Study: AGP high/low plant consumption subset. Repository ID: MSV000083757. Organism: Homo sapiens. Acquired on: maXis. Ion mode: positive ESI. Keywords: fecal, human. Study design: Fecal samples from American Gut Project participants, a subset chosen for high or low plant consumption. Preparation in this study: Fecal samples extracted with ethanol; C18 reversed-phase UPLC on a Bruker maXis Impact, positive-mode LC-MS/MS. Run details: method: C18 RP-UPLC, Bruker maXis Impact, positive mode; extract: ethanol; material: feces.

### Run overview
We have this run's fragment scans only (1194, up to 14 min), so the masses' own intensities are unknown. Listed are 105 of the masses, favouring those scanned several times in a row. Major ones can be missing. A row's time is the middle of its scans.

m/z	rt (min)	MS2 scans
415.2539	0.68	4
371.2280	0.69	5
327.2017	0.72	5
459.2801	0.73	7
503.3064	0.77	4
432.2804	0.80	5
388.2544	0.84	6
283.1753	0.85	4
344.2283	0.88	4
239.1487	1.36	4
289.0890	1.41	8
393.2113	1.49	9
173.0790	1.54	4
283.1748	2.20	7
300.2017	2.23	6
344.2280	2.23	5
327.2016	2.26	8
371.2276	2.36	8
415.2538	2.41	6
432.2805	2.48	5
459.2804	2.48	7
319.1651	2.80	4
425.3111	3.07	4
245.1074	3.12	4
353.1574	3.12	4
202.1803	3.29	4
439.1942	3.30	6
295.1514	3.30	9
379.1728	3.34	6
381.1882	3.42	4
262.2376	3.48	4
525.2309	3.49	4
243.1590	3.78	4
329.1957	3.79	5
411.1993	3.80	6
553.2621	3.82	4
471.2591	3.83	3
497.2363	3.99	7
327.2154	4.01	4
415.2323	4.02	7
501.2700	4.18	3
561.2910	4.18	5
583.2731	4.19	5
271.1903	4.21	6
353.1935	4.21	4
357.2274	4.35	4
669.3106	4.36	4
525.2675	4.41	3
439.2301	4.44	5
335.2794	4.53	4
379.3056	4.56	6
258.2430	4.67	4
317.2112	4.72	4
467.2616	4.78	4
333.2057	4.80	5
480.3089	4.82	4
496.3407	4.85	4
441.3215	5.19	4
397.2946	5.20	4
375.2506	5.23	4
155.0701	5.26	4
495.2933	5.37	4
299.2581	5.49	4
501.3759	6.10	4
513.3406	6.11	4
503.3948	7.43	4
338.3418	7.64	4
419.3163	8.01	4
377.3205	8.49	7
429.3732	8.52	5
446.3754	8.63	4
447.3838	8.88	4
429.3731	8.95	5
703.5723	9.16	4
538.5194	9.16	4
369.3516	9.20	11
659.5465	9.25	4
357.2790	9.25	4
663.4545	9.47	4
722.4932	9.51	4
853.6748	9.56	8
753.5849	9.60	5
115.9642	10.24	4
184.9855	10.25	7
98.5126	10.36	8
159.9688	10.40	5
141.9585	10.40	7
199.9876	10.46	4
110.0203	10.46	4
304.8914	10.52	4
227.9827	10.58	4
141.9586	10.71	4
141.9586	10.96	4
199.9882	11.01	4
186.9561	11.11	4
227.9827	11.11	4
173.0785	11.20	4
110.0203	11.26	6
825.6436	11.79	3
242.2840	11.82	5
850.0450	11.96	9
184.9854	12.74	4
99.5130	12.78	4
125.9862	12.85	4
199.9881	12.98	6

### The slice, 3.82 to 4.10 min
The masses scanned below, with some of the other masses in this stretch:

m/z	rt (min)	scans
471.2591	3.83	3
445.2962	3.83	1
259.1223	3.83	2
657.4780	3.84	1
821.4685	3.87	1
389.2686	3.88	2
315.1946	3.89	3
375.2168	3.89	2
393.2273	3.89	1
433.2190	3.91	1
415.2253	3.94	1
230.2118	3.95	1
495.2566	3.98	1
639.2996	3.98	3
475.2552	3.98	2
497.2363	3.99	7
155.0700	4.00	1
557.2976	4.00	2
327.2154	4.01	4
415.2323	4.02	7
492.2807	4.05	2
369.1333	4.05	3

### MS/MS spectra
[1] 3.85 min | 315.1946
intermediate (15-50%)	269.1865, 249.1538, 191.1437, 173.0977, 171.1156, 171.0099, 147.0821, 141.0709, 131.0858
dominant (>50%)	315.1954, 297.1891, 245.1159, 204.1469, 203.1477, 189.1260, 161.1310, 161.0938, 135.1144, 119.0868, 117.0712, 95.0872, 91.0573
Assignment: Ion formula probably C20H27O3+. This scan alone may not settle the call.

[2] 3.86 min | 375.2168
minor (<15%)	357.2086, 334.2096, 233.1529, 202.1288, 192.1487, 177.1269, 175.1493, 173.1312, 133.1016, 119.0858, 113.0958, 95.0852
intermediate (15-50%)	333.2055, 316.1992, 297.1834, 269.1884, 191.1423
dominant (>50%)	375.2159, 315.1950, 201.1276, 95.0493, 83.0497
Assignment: The ion is C22H31O5+. Likely class: Prenol lipids.
Assigned peaks:
- 375.2159 = precursor
- 333.2055 = C20H29O4+ (loss of C2H2O)
- 315.1950 = C20H27O3+ (loss of C2H4O2)
- 233.1529 = C15H21O2+
- 201.1276 = C14H17O+
- 177.1269 = C12H17O+
- 175.1493 = C13H19+
- 133.1016 = C10H13+
- 119.0858 = C9H11+
- 113.0958 = C7H13O+
- 95.0852 = C7H11+
- 95.0493 = C6H7O+
- 83.0497 = C5H7O+

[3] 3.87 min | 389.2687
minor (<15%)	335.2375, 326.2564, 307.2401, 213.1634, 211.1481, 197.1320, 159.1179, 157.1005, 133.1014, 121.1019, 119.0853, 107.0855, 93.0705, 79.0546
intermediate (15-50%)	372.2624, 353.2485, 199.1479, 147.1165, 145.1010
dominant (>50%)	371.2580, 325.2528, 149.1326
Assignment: The ion is C24H37O4+. Likely class: Steroids and steroid derivatives.
Assigned peaks:
- 371.2580 = C24H35O3+ (loss of H2O)
- 353.2485 = C24H33O2+ (loss of 2 H2O)
- 335.2375 = C24H31O+ (loss of 3 H2O)
- 325.2528 = C23H33O+ (loss of CH2O2 + H2O)
- 213.1634 = C16H21+
- 211.1481 = C16H19+
- 199.1479 = C15H19+
- 197.1320 = C15H17+
- 159.1179 = C12H15+
- 157.1005 = C12H13+
- 149.1326 = C11H17+
- 147.1165 = C11H15+
- 145.1010 = C11H13+
- 133.1014 = C10H13+
- 121.1019 = C9H13+
- 119.0853 = C9H11+
- 107.0855 = C8H11+
- 93.0705 = C7H9+
- 79.0546 = C6H7+

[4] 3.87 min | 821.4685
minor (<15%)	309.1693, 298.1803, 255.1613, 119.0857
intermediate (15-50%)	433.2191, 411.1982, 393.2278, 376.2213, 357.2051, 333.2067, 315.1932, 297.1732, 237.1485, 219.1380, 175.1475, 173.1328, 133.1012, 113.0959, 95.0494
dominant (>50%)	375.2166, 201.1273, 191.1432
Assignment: The ion is C44H69O14+.
Chance of each structure for C22H34O7 [2M+H]+:
- 0.23 Forskolin, C=CC1(C)CC(=O)C2(O)C(C)(O1)C(OC(C)=O)C(O)C1C(C)(C)CCC(O)C12C
- 0.05 Isoforskolin, C=CC1(C)CC(=O)C2(O)C(C)(O1)C(O)C(OC(C)=O)C1C(C)(C)CCC(O)C12C
- 0.72 other
Assigned peaks:
- 393.2278 = C22H33O6+
- 375.2166 = C22H31O5+
- 357.2051 = C22H29O4+
- 333.2067 = C20H29O4+
- 309.1693 = C17H25O5+
- 237.1485 = C14H21O3+
- 219.1380 = C14H19O2+
- 201.1273 = C14H17O+
- 191.1432 = C13H19O+
- 175.1475 = C13H19+
- 173.1328 = C13H17+
- 133.1012 = C10H13+
- 119.0857 = C9H11+
- 113.0959 = C7H13O+
- 95.0494 = C6H7O+

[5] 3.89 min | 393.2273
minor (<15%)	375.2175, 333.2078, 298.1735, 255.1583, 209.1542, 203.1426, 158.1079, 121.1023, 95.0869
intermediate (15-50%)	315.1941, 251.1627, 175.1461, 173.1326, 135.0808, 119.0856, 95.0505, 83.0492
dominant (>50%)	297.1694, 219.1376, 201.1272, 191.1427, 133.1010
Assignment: The ion is C22H33O6+. Likely class: Prenol lipids.
Assigned peaks:
- 375.2175 = C22H31O5+ (loss of H2O)
- 333.2078 = C20H29O4+ (loss of C2H4O2)
- 297.1694 = C16H25O5+ (loss of C6H8O)
- 255.1583 = C14H23O4+
- 219.1376 = C14H19O2+
- 209.1542 = C13H21O2+
- 203.1426 = C14H19O+
- 201.1272 = C14H17O+
- 191.1427 = C13H19O+
- 173.1326 = C13H17+
- 135.0808 = C9H11O+
- 133.1010 = C10H13+
- 119.0856 = C9H11+
- 83.0492 = C5H7O+

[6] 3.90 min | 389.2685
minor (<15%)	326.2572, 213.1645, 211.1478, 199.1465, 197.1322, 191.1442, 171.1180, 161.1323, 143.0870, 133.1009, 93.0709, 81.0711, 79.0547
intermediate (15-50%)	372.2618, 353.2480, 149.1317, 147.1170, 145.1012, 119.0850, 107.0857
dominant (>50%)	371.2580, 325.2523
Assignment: Ion C24H37O4+, likely [M+H]+ of C24H36O4; structure open. Likely class: Steroids and steroid derivatives.
Chance of each structure for C24H36O4 [M+H]+:
- 0.31 3,12-Diketocholanic acid, CC(CCC(=O)O)C1CCC2C3CCC4CC(=O)CCC4(C)C3CC(=O)C12C
- 0.69 other
Assigned peaks:
- 371.2580 = C24H35O3+ (loss of H2O)
- 353.2480 = C24H33O2+ (loss of 2 H2O)
- 325.2523 = C23H33O+ (loss of CH2O2 + H2O)
- 213.1645 = C16H21+
- 211.1478 = C16H19+
- 197.1322 = C15H17+
- 191.1442 = C13H19O+
- 171.1180 = C13H15+
- 161.1323 = C12H17+
- 149.1317 = C11H17+
- 147.1170 = C11H15+
- 145.1012 = C11H13+
- 133.1009 = C10H13+
- 119.0850 = C9H11+
- 107.0857 = C8H11+
- 93.0709 = C7H9+
- 79.0547 = C6H7+

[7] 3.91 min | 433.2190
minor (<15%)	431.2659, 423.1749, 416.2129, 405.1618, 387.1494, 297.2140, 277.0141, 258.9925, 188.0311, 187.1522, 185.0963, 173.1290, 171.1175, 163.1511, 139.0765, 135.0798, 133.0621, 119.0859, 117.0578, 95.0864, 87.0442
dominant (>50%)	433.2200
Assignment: Ion formula probably C22H34NaO7+.

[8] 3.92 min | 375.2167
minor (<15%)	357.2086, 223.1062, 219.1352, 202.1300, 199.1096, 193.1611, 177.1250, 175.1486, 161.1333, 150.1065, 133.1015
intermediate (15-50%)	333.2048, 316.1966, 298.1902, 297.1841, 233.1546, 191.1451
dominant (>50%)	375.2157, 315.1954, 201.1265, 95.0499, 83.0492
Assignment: The ion is C22H31O5+. This ion alone may not settle the call.
Assigned peaks:
- 375.2157 = precursor
- 315.1954 = C20H27O3+ (loss of C2H4O2)
- 297.1841 = C20H25O2+ (loss of C2H6O3)
- 233.1546 = C15H21O2+
- 175.1486 = C13H19+
- 161.1333 = C12H17+
- 133.1015 = C10H13+
- 95.0499 = C6H7O+
- 83.0492 = C5H7O+

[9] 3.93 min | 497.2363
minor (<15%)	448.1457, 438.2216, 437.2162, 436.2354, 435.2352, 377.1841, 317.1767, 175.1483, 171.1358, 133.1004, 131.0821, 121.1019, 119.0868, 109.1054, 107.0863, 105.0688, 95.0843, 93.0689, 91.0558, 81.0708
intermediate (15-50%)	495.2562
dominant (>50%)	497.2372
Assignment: Ion formula probably C23H38NaO10+. This ion alone may not settle the call.

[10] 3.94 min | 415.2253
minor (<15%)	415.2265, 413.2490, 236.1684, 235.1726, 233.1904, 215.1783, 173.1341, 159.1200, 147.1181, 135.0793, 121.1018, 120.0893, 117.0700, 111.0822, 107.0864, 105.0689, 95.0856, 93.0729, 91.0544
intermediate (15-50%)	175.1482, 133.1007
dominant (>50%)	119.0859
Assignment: Fragments with one fitting formula: 133.1007 C10H13+, 121.1018 C9H13+, 119.0859 C9H11+, 117.0700 C9H9+, 107.0864 C8H11+, 95.0856 C7H11+, 91.0544 C7H7+. Formula: undetermined. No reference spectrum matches.

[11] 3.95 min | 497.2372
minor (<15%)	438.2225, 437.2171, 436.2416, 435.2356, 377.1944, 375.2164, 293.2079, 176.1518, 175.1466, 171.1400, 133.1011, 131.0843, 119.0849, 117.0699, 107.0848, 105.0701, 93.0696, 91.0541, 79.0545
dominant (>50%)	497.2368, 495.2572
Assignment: Ion formula probably C23H38NaO10+.

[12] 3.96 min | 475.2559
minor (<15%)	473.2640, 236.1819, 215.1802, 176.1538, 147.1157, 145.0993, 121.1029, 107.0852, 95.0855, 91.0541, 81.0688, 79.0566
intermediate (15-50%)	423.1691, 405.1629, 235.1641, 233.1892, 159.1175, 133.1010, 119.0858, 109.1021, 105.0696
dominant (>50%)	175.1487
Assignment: Fragments with one fitting formula: 159.1175 C12H15+, 133.1010 C10H13+, 119.0858 C9H11+, 107.0852 C8H11+, 105.0696 C8H9+, 95.0855 C7H11+, 91.0541 C7H7+. Formula: undetermined. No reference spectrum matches.

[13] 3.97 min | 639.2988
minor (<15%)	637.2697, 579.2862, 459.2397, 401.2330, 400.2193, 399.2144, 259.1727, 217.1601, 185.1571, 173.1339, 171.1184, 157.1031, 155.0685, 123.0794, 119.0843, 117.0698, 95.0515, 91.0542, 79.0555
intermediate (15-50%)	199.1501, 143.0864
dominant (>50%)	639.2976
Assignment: Ion formula probably C30H48NaO13+. This scan alone may not settle the call.

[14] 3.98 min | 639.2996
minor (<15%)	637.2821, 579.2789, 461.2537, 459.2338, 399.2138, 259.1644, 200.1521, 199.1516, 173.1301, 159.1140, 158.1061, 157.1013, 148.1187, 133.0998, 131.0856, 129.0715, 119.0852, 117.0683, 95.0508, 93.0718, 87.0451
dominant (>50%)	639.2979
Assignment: Ion formula probably C30H48NaO13+. This scan alone may not settle the call.

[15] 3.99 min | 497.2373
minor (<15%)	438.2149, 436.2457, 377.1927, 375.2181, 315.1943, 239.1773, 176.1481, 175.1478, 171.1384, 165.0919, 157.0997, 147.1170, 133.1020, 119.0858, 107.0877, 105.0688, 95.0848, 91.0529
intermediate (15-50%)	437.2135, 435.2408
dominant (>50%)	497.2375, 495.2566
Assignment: Ion formula probably C23H38NaO10+.

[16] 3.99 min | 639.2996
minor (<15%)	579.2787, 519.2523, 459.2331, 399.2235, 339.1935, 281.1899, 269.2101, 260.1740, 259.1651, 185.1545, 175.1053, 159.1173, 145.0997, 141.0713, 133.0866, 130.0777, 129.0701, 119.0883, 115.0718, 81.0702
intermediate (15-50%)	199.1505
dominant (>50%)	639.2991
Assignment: Ion formula probably C30H48NaO13+. This scan alone may not settle the call.

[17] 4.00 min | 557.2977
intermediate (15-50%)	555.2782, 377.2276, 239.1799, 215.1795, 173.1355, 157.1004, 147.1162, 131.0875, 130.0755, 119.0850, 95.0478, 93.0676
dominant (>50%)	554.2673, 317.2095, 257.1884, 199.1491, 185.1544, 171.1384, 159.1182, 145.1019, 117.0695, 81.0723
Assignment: Fragments with one fitting formula: 171.1384 C10H19O2+, 145.1019 C11H13+, 119.0850 C9H11+, 117.0695 C9H9+. Formula: undetermined. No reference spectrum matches.

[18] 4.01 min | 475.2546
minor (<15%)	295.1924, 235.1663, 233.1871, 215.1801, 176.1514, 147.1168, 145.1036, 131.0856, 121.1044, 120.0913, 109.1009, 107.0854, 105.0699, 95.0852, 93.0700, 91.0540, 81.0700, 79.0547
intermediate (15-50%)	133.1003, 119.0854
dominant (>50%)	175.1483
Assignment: Ion formula probably C23H39O10+. This ion alone may not settle the call.
Assigned peaks:
- 215.1801 = C16H23+
- 175.1483 = C13H19+
- 147.1168 = C11H15+
- 119.0854 = C9H11+
- 107.0854 = C8H11+
- 105.0699 = C8H9+
- 93.0700 = C7H9+
- 91.0540 = C7H7+
- 81.0700 = C6H9+
- 79.0547 = C6H7+

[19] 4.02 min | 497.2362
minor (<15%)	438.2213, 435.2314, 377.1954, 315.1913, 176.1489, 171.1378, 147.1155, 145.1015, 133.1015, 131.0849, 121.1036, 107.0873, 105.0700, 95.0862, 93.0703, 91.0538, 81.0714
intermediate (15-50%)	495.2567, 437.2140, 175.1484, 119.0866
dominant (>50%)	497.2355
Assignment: Ion formula probably C23H38NaO10+.
Assigned peaks:
- 497.2355 = precursor
- 438.2213 = C21H35NaO8+•
- 437.2140 = C21H34NaO8+ (loss of C2H4O2)
- 175.1484 = C13H19+
- 171.1378 = C10H19O2+
- 145.1015 = C11H13+
- 133.1015 = C10H13+
- 131.0849 = C10H11+
- 119.0866 = C9H11+
- 105.0700 = C8H9+
- 95.0862 = C7H11+
- 93.0703 = C7H9+
- 91.0538 = C7H7+

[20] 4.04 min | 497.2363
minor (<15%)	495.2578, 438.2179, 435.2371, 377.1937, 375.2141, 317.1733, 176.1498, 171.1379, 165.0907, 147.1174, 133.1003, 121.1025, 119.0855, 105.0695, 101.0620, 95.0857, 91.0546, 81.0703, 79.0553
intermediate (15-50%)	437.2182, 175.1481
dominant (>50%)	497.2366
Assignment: Ion formula probably C23H38NaO10+.
Assigned peaks:
- 497.2366 = precursor
- 437.2182 = C23H33O8+
- 435.2371 = C22H36NaO7+ (loss of CH2O3)
- 377.1937 = C19H30NaO6+
- 375.2141 = C20H32NaO5+
- 317.1733 = C17H26NaO4+
- 175.1481 = C13H19+
- 171.1379 = C10H19O2+
- 165.0907 = C10H13O2+
- 147.1174 = C11H15+
- 119.0855 = C9H11+
- 105.0695 = C8H9+
- 95.0857 = C7H11+
- 91.0546 = C7H7+
- 81.0703 = C6H9+
- 79.0553 = C6H7+

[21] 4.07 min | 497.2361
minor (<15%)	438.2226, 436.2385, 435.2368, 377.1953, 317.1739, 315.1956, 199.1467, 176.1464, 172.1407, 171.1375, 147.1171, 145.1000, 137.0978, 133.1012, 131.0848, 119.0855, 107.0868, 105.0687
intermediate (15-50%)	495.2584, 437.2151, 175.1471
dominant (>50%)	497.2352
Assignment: Ion formula probably C23H38NaO10+.
Assigned peaks:
- 497.2352 = precursor
- 438.2226 = C21H35NaO8+•
- 437.2151 = C21H34NaO8+ (loss of C2H4O2)
- 435.2368 = C22H36NaO7+ (loss of CH2O3)
- 317.1739 = C17H26NaO4+
- 315.1956 = C20H27O3+
- 171.1375 = C10H19O2+
- 147.1171 = C11H15+
- 133.1012 = C10H13+
- 131.0848 = C10H11+
- 119.0855 = C9H11+

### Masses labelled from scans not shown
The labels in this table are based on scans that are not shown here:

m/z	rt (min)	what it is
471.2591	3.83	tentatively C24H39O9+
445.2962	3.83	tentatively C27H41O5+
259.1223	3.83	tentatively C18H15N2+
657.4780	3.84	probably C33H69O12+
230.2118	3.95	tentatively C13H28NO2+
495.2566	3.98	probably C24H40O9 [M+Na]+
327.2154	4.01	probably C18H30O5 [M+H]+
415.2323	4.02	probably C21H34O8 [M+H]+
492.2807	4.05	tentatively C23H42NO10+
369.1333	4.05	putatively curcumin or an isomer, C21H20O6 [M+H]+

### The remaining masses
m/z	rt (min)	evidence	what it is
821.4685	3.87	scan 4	C44H69O14+
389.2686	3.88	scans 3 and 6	probably C24H36O4 [M+H]+
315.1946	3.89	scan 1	tentatively C20H27O3+
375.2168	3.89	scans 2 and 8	C22H31O5+
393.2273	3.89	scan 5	C22H33O6+
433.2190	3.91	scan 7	tentatively C22H34NaO7+
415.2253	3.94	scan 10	unlabelled
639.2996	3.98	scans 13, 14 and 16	tentatively C30H48NaO13+
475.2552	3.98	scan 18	tentatively C23H39O10+
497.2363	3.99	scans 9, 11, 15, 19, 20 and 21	tentatively C23H38NaO10+
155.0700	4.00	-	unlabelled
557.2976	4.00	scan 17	unlabelled